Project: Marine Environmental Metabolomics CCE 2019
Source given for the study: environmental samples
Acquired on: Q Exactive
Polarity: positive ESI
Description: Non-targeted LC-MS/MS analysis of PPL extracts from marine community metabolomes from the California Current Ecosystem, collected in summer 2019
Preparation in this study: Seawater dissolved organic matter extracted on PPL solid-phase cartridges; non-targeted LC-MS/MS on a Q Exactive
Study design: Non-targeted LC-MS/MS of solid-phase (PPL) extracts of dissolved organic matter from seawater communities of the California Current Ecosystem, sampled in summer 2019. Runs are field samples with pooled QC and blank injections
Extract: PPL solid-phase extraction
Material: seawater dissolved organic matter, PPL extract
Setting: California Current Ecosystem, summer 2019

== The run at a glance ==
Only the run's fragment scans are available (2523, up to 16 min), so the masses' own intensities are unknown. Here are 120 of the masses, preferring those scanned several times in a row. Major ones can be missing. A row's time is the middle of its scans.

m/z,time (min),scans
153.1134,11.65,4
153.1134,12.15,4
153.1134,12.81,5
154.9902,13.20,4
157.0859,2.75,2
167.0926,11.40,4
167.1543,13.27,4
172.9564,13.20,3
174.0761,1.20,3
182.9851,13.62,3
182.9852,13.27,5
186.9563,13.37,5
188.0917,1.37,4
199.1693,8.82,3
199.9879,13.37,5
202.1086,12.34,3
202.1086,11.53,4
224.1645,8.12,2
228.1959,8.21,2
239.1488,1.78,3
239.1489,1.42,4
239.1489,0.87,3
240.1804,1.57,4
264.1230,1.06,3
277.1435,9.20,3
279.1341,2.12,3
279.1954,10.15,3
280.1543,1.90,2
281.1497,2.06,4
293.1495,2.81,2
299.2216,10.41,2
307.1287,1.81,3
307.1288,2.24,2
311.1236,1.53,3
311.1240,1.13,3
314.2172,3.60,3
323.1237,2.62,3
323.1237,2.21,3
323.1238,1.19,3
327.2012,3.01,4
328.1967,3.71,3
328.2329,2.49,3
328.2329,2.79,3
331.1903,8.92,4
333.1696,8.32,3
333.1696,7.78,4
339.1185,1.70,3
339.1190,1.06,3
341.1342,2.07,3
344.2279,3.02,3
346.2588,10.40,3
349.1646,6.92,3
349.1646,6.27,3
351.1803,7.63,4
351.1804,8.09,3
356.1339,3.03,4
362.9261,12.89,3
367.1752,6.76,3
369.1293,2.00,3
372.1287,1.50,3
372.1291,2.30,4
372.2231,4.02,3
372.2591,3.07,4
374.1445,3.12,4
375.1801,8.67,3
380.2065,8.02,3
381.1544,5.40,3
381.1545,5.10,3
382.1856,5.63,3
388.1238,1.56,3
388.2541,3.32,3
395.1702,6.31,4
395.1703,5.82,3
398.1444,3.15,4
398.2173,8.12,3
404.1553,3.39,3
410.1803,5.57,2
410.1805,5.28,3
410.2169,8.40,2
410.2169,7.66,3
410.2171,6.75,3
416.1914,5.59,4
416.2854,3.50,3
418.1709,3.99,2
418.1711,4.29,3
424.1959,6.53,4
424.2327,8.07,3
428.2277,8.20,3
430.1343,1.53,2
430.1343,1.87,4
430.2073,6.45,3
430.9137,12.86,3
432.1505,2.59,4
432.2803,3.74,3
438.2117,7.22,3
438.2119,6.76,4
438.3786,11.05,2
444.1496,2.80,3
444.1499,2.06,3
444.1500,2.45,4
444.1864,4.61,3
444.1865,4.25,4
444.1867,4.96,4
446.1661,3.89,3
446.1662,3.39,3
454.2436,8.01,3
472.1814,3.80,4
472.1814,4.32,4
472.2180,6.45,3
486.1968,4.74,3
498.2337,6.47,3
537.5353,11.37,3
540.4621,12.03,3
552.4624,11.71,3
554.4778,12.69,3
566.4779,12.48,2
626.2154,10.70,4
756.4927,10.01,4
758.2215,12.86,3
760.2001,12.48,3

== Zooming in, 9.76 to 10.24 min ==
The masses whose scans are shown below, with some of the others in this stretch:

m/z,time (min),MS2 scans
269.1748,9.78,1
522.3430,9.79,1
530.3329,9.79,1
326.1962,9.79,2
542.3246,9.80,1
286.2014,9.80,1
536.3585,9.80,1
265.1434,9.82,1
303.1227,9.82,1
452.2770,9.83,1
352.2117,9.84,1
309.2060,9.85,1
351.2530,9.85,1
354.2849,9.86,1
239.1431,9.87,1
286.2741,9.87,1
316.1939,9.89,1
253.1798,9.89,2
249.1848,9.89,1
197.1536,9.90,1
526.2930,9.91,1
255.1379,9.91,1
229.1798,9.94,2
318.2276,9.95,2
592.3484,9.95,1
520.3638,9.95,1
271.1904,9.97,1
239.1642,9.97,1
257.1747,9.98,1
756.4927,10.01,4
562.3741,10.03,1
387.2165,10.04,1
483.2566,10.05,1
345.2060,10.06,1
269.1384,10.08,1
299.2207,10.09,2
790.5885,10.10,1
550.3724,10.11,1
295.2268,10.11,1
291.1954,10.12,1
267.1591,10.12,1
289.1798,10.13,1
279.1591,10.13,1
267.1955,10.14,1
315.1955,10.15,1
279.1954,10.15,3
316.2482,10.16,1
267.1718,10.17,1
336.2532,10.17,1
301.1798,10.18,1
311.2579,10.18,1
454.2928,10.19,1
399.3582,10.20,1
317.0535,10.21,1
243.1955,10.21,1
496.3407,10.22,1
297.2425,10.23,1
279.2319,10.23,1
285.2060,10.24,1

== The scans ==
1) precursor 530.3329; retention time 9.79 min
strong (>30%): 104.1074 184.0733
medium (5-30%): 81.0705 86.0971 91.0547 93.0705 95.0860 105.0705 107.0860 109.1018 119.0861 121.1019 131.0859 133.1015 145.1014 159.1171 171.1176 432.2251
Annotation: Small ions: 171.1176 C13H15+, 159.1171 C12H15+, 145.1014 C11H13+, 133.1015 C10H13+, 131.0859 C10H11+, 121.1019 C9H13+, 119.0861 C9H11+, 109.1018 C8H13+, 107.0860 C8H11+, 105.0705 C8H9+, 104.1074 C5H14NO+, 95.0860 C7H11+, 93.0705 C7H9+, 91.0547 C7H7+, 86.0971 C5H12N+, 81.0705 C6H9+. Possible markers: 104.1074 (choline), 91.0547 (benzyl or tropylium). Formula candidates: C28H52NO4S2+ 0.11. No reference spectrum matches.

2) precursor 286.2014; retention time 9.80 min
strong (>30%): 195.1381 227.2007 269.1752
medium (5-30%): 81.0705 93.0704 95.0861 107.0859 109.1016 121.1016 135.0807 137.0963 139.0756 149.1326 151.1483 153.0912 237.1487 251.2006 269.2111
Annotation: Ion formula C15H28NO4+; adduct and structure open. Confidence 1.00.
Peak assignments: 269.1752 C15H25O4+ loss of NH3; 237.1487 C14H21O3+; 227.2007 C14H27O2+ loss of CHNO2; 195.1381 C12H19O2+ loss of C3H9NO2; 153.0912 C9H13O2+ loss of C6H15NO2; 151.1483 C11H19+ loss of C4H9NO4; 149.1326 C11H17+ loss of C4H11NO4; 139.0756 C8H11O2+ loss of C7H17NO2; 137.0963 C9H13O+ loss of C6H15NO3; 135.0807 C9H11O+; 121.1016 C9H13+ loss of C6H15NO4; 109.1016 C8H13+ loss of C7H15NO4; 107.0859 C8H11+ loss of C7H17NO4; 95.0861 C7H11+ loss of C8H17NO4; 93.0704 C7H9+ loss of C8H19NO4; 81.0705 C6H9+

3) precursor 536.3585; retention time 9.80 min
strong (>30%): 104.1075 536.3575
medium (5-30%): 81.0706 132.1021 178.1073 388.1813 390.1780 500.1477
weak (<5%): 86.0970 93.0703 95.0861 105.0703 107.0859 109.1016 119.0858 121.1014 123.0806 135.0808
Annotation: [M+H]+ of C30H49NO7; probably LDGCC 20:5, CCC=CCC=CCC=CCC=CCC=CCCCC(=O)OCC(O)COC(OCC[N+](C)(C)C)C(=O)[O-] or a near isomer. Confidence 0.75.
Peak assignments: 536.3575 C30H50NO7+ (precursor); 178.1073 C7H16NO4+; 132.1021 C6H14NO2+; 121.1014 C9H13+; 109.1016 C8H13+; 107.0859 C8H11+; 105.0703 C8H9+; 104.1075 C5H14NO+; 95.0861 C7H11+; 86.0970 C5H12N+; 81.0706 C6H9+
Structure candidates for C30H49NO7 [M+H]+, most likely first: LDGCC 20:5, CCC=CCC=CCC=CCC=CCC=CCCCC(=O)OCC(O)COC(OCC[N+](C)(C)C)C(=O)[O-] (0.23); none of these (0.77)

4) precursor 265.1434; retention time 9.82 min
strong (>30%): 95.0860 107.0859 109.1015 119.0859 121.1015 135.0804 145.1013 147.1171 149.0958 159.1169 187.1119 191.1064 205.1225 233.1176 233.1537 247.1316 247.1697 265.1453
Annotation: C15H21O4+; most likely C15H20O4 as [M+H]+. No structure assigned. This scan alone may not settle the call. Confidence 0.77.
Peak assignments: 265.1453 C15H21O4+ (precursor); 233.1176 C14H17O3+ loss of CH4O; 205.1225 C13H17O2+ loss of C2H4O2; 191.1064 C12H15O2+ loss of C3H6O2; 187.1119 C13H15O+ loss of C2H6O3; 159.1169 C12H15+ loss of C3H6O4; 149.0958 C10H13O+ loss of C5H8O3; 147.1171 C11H15+ loss of C4H6O4; 145.1013 C11H13+ loss of C4H8O4; 135.0804 C9H11O+ loss of C6H10O3; 121.1015 C9H13+ loss of C6H8O4; 119.0859 C9H11+ loss of C6H10O4; 109.1015 C8H13+ loss of C7H8O4; 107.0859 C8H11+ loss of C7H10O4; 95.0860 C7H11+ loss of C8H10O4

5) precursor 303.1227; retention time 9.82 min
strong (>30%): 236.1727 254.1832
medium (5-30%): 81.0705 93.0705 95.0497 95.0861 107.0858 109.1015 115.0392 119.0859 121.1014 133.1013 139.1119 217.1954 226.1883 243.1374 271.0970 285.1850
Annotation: Tentative composition C17H19O5+. May be an in-source fragment. Much of the strong signal is not assigned to this ion.

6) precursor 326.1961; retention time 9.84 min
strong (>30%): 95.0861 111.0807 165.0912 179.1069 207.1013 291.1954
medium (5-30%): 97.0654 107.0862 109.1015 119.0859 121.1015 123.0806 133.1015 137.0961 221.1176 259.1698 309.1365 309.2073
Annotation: Tentative composition C17H28NO5+. Confidence 0.89.
Peak assignments: 221.1176 C13H17O3+ loss of C4H11NO2; 179.1069 C11H15O2+ loss of C6H13NO3; 165.0912 C10H13O2+ loss of C7H15NO3; 137.0961 C9H13O+ loss of C8H15NO4; 133.1015 C10H13+ loss of C7H15NO5; 123.0806 C8H11O+; 121.1015 C9H13+; 119.0859 C9H11+; 111.0807 C7H11O+; 109.1015 C8H13+; 107.0862 C8H11+; 97.0654 C6H9O+; 95.0861 C7H11+

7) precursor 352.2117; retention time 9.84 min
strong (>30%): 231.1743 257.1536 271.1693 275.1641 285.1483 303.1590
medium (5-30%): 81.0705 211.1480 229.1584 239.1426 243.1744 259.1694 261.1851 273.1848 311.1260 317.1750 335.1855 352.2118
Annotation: C19H30NO5+; most likely C19H26O5 as [M+NH4]+. No structure assigned. Confidence 1.00.
Peak assignments: 352.2118 C19H30NO5+ (precursor); 335.1855 C19H27O5+ loss of NH3; 317.1750 C19H25O4+ loss of H2O + NH3; 271.1693 C18H23O2+; 261.1851 C17H25O2+ loss of C2H5NO3; 259.1694 C17H23O2+ loss of C2H7NO3; 257.1536 C17H21O2+; 243.1744 C17H23O+ loss of C2H7NO4; 231.1743 C16H23O+ loss of C3H7NO4; 211.1480 C16H19+; 81.0705 C6H9+

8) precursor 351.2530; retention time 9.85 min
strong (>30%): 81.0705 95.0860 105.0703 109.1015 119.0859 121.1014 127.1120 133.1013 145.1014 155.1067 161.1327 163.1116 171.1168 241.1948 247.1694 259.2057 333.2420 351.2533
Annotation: C21H35O4+; most likely C21H34O4 as [M+H]+. No structure assigned. Confidence 0.87.
Peak assignments: 351.2533 C21H35O4+ (precursor); 259.2057 C18H27O+ loss of C3H8O3; 247.1694 C16H23O2+ loss of C5H12O2; 171.1168 C13H15+; 163.1116 C11H15O+ loss of C10H20O3; 161.1327 C12H17+ loss of C9H18O4; 155.1067 C9H15O2+ loss of C12H20O2; 145.1014 C11H13+; 133.1013 C10H13+; 127.1120 C8H15O+; 121.1014 C9H13+; 119.0859 C9H11+; 109.1015 C8H13+; 105.0703 C8H9+; 95.0860 C7H11+; 81.0705 C6H9+

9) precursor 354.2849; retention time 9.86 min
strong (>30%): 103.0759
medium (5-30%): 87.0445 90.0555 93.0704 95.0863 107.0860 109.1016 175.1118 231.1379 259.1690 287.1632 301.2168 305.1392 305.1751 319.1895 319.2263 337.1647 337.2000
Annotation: Tentative composition C17H40NO6+. This spectrum alone may not be enough to confirm it. Confidence 0.62.
Peak assignments: 175.1118 C12H15O+; 109.1016 C8H13+; 107.0860 C8H11+; 103.0759 C5H11O2+; 95.0863 C7H11+; 93.0704 C7H9+; 87.0445 C4H7O2+
Structure candidates for C17H36O6 [M+NH4]+, most likely first: CCCCOCCOCCOCOCCOCCOCCCC (0.26); CC(C)COCCOCCOCOCCOCCOCC(C)C (0.07); none of these (0.67)

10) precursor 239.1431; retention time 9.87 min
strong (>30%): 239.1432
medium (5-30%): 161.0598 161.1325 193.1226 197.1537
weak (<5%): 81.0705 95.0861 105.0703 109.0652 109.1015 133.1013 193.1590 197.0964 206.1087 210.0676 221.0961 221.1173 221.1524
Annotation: Tentative composition C17H19O+. This scan alone may not settle the call.

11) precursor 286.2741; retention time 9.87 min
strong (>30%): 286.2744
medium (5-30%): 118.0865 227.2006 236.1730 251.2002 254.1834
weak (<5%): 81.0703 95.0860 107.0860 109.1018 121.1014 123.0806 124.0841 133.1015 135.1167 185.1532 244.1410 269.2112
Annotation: Ion formula C17H36NO2+; adduct and structure open. Confidence 0.93.
Peak assignments: 286.2744 C17H36NO2+ (precursor); 227.2006 C14H27O2+ loss of C3H9N; 135.1167 C10H15+; 133.1015 C10H13+; 123.0806 C8H11O+; 121.1014 C9H13+; 118.0865 C5H12NO2+ loss of C12H24; 109.1018 C8H13+; 107.0860 C8H11+; 95.0860 C7H11+; 81.0703 C6H9+

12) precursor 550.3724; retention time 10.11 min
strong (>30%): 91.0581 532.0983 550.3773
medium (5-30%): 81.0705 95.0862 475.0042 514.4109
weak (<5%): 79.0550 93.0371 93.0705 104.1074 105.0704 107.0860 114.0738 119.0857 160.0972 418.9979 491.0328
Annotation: Tentative composition C31H52NO7+. This scan alone may not settle the call. Much of the strong signal is not assigned to this ion.

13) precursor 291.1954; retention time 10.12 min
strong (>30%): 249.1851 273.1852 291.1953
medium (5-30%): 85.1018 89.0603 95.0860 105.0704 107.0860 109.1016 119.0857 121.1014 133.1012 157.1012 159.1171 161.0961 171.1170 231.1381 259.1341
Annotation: Ion formula C18H27O3+; adduct and structure open. This scan alone may not settle the call. Confidence 0.98.
Peak assignments: 291.1953 C18H27O3+ (precursor); 273.1852 C18H25O2+ loss of H2O; 249.1851 C16H25O2+ loss of C2H2O; 231.1381 C15H19O2+ loss of C3H8O; 171.1170 C13H15+ loss of C5H12O3; 161.0961 C11H13O+ loss of C7H14O2; 159.1171 C12H15+ loss of C6H12O3; 157.1012 C12H13+ loss of C6H14O3; 133.1012 C10H13+ loss of C8H14O3; 121.1014 C9H13+ loss of C9H14O3; 119.0857 C9H11+ loss of C9H16O3; 109.1016 C8H13+ loss of C10H14O3; 107.0860 C8H11+ loss of C10H16O3; 105.0704 C8H9+ loss of C10H18O3; 95.0860 C7H11+ loss of C11H16O3; 85.1018 C6H13+

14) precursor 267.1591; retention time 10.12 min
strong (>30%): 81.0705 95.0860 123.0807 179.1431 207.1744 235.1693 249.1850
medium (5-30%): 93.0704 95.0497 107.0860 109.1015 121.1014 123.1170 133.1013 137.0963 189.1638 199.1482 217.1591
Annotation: Ion formula C15H23O4+; adduct and structure open. Confidence 1.00.
Peak assignments: 189.1638 C14H21+ loss of CH2O4; 179.1431 C12H19O+ loss of C3H4O3; 137.0963 C9H13O+ loss of C6H10O3; 133.1013 C10H13+ loss of C5H10O4; 123.1170 C9H15+ loss of C6H8O4; 123.0807 C8H11O+ loss of C7H12O3; 121.1014 C9H13+ loss of C6H10O4; 109.1015 C8H13+ loss of C7H10O4; 107.0860 C8H11+ loss of C7H12O4; 95.0860 C7H11+ loss of C8H12O4; 95.0497 C6H7O+ loss of C9H16O3; 93.0704 C7H9+ loss of C8H14O4; 81.0705 C6H9+ loss of C9H14O4

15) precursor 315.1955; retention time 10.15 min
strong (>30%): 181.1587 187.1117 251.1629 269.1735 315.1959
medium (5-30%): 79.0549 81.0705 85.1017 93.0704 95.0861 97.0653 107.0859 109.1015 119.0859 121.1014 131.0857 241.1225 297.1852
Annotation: Ion formula C20H27O3+; adduct and structure open. Confidence 0.99.
Peak assignments: 315.1959 C20H27O3+ (precursor); 297.1852 C20H25O2+ loss of H2O; 241.1225 C16H17O2+ loss of C4H10O; 187.1117 C13H15O+ loss of C7H12O2; 181.1587 C12H21O+ loss of C8H6O2; 131.0857 C10H11+ loss of C10H16O3; 121.1014 C9H13+ loss of C11H14O3; 119.0859 C9H11+ loss of C11H16O3; 109.1015 C8H13+; 107.0859 C8H11+; 97.0653 C6H9O+; 95.0861 C7H11+; 93.0704 C7H9+; 85.1017 C6H13+; 81.0705 C6H9+; 79.0549 C6H7+

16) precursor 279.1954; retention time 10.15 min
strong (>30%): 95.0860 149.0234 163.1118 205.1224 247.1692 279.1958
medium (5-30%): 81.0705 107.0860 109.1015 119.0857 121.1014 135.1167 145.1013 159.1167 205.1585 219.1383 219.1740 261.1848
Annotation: Ion formula C17H27O3+; adduct and structure open. Confidence 1.00.
Peak assignments: 279.1958 C17H27O3+ (precursor); 247.1692 C16H23O2+ loss of CH4O; 219.1383 C14H19O2+ loss of C3H8O; 205.1585 C14H21O+ loss of C3H6O2; 205.1224 C13H17O2+ loss of C4H10O; 163.1118 C11H15O+ loss of C6H12O2; 159.1167 C12H15+ loss of C5H12O3; 145.1013 C11H13+ loss of C6H14O3; 135.1167 C10H15+ loss of C7H12O3; 121.1014 C9H13+ loss of C8H14O3; 119.0857 C9H11+ loss of C8H16O3; 109.1015 C8H13+ loss of C9H14O3; 107.0860 C8H11+ loss of C9H16O3; 95.0860 C7H11+ loss of C10H16O3; 81.0705 C6H9+ loss of C11H18O3

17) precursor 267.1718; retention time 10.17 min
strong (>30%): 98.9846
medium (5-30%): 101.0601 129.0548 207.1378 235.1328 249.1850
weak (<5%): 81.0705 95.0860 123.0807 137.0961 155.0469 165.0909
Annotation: C12H28O4P+; most likely C12H27O4P as [M+H]+. No structure assigned. Confidence 0.99.
Peak assignments: 98.9846 H4O4P+ loss of C12H24

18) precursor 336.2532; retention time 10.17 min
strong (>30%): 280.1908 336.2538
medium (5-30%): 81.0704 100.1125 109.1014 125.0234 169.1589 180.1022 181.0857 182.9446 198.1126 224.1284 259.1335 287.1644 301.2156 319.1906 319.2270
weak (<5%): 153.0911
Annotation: C20H34NO3+; most likely C20H33NO3 as [M+H]+. No structure assigned. Confidence 0.89.
Peak assignments: 336.2538 C20H34NO3+ (precursor); 319.2270 C20H31O3+ loss of NH3; 280.1908 C16H26NO3+ loss of C4H8; 224.1284 C12H18NO3+ loss of C8H16; 198.1126 C10H16NO3+ loss of C10H18; 181.0857 C10H13O3+ loss of C10H21N; 180.1022 C10H14NO2+ loss of C10H20O; 169.1589 C11H21O+ loss of C9H13NO2; 153.0911 C9H13O2+ loss of C11H21NO; 125.0234 C6H5O3+; 109.1014 C8H13+; 100.1125 C6H14N+; 81.0704 C6H9+

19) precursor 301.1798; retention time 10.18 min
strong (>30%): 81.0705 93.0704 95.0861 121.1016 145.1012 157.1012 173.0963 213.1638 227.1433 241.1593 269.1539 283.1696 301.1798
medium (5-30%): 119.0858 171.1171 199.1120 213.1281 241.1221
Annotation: Ion formula C19H25O3+; adduct and structure open. Confidence 1.00.
Peak assignments: 301.1798 C19H25O3+ (precursor); 283.1696 C19H23O2+ loss of H2O; 269.1539 C18H21O2+ loss of CH4O; 241.1593 C17H21O+ loss of C2H4O2; 227.1433 C16H19O+ loss of C3H6O2; 213.1638 C16H21+ loss of C3H4O3; 213.1281 C15H17O+ loss of C4H8O2; 199.1120 C14H15O+ loss of C5H10O2; 173.0963 C12H13O+ loss of C7H12O2; 171.1171 C13H15+ loss of C6H10O3; 157.1012 C12H13+ loss of C7H12O3; 145.1012 C11H13+ loss of C8H12O3; 121.1016 C9H13+ loss of C10H12O3; 119.0858 C9H11+ loss of C10H14O3; 95.0861 C7H11+; 93.0704 C7H9+; 81.0705 C6H9+

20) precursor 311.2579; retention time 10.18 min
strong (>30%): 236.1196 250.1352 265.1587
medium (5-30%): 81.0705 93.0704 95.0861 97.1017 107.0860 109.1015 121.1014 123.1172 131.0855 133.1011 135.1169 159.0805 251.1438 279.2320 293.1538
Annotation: Ion formula C19H35O3+; adduct and structure open. Much of the strong signal is not assigned to this ion.

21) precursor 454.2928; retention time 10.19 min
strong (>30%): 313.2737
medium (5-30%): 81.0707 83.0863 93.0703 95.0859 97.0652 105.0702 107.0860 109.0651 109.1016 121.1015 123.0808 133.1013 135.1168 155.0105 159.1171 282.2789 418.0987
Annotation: [M+H]+ of LPE 16:0, C21H44NO7P (rule-based lipid annotation).
Peak assignments: 159.1171 C12H15+; 155.0105 C3H8O5P+; 135.1168 C10H15+; 133.1013 C10H13+; 123.0808 C8H11O+; 121.1015 C9H13+; 109.1016 C8H13+; 109.0651 C7H9O+; 107.0860 C8H11+; 105.0702 C8H9+; 97.0652 C6H9O+; 95.0859 C7H11+; 93.0703 C7H9+; 83.0863 C6H11+; 81.0707 C6H9+

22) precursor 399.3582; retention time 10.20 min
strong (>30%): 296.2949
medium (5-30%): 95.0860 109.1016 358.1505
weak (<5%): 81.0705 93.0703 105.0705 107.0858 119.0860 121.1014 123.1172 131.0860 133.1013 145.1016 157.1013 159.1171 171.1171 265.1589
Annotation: [M+H]+ of C23H46N2O3; a weak lead is pendecamaine, CCCCCCCCCCCCCCCC(=O)NCCC[N+](C)(C)CC(=O)[O-] or something close to it. This scan alone may not settle the call. Confidence 0.60.
Peak assignments: 296.2949 C19H38NO+ loss of C4H9NO2; 157.1013 C12H13+; 121.1014 C9H13+; 109.1016 C8H13+; 107.0858 C8H11+; 105.0705 C8H9+; 95.0860 C7H11+

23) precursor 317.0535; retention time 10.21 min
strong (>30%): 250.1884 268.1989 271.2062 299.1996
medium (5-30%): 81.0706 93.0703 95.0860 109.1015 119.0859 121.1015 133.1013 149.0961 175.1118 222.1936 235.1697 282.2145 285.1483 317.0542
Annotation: Small ions: 109.1015 C8H13+, 95.0860 C7H11+, 93.0703 C7H9+, 81.0706 C6H9+. No confident formula. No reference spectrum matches.

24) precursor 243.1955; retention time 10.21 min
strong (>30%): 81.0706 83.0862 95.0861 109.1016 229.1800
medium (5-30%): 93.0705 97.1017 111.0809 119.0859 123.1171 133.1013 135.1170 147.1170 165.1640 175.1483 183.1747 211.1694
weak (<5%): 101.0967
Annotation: Ion formula C14H27O3+; adduct and structure open. Confidence 1.00.
Peak assignments: 229.1800 C13H25O3+ loss of CH2; 211.1694 C13H23O2+ loss of CH4O; 183.1747 C12H23O+ loss of C2H4O2; 175.1483 C13H19+; 165.1640 C12H21+ loss of C2H6O3; 147.1170 C11H15+; 133.1013 C10H13+; 123.1171 C9H15+ loss of C5H12O3; 119.0859 C9H11+; 111.0809 C7H11O+ loss of C7H16O2; 109.1016 C8H13+ loss of C6H14O3; 101.0967 C6H13O+ loss of C8H14O2; 97.1017 C7H13+ loss of C7H14O3; 95.0861 C7H11+ loss of C7H16O3; 93.0705 C7H9+; 83.0862 C6H11+ loss of C8H16O3; 81.0706 C6H9+ loss of C8H18O3

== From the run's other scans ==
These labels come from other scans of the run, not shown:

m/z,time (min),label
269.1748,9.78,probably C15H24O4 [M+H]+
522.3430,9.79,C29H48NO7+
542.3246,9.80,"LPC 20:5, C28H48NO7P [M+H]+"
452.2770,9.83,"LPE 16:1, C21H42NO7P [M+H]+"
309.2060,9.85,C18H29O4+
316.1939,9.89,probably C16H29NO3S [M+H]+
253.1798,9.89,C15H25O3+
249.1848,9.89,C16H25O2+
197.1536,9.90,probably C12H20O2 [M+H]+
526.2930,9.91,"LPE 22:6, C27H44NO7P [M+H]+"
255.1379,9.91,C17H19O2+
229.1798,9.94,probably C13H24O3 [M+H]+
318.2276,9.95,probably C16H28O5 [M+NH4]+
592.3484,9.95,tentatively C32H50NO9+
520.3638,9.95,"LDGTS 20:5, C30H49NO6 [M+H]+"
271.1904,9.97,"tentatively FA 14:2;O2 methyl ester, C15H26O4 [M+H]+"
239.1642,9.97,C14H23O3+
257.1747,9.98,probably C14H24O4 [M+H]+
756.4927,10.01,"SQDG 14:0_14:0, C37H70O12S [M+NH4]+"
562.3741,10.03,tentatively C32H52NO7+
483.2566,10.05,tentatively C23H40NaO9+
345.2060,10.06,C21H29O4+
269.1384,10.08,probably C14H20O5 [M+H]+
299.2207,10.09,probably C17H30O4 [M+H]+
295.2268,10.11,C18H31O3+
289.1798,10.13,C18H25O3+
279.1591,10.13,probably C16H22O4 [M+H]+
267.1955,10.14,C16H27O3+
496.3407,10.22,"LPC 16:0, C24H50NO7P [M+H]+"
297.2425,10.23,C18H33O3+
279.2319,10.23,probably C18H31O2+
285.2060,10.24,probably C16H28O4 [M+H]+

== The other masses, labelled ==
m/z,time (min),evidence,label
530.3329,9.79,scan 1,unassigned
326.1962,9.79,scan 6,tentatively C17H28NO5+
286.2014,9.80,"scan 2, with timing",probably [M+NH4]+ of the molecule that gives 269.1748 (C15H24O4)
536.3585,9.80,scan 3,"likely LDGCC 20:5 or an isomer, C30H49NO7 [M+H]+"
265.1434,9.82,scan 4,probably C15H20O4 [M+H]+
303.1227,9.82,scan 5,tentatively C17H19O5+ (the spectrum may be mixed)
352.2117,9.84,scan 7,probably C19H26O5 [M+NH4]+
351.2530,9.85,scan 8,probably C21H34O4 [M+H]+
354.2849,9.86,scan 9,tentatively C17H40NO6+
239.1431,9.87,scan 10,tentatively C17H19O+
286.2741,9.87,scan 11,C17H36NO2+
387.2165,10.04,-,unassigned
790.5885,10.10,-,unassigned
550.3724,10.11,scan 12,tentatively C31H52NO7+ (the spectrum may be mixed)
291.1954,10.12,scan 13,probably C18H27O3+
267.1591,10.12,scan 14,C15H23O4+
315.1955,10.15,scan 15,C20H27O3+
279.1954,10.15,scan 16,C17H27O3+
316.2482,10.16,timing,probably [M+NH4]+ of the molecule that gives 299.2207 (C17H30O4)
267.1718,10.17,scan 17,probably C12H27O4P [M+H]+
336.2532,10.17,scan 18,probably C20H33NO3 [M+H]+
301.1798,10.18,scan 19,C19H25O3+
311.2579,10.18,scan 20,probably C19H35O3+ (the spectrum may be mixed)
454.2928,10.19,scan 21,"LPE 16:0, C21H44NO7P [M+H]+"
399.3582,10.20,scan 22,"tentatively pendecamaine or an isomer, C23H46N2O3 [M+H]+, usually a lab contaminant"
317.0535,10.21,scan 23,unassigned
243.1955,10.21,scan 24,C14H27O3+

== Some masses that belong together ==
- At 9.78 min, 2 masses probably come from one molecule, C15H24O4: 269.1748 [M+H]+ and 286.2014 [M+NH4]+.
- At 10.09 min, 2 masses probably come from one molecule, C17H30O4: 299.2207 [M+H]+ and 316.2482 [M+NH4]+.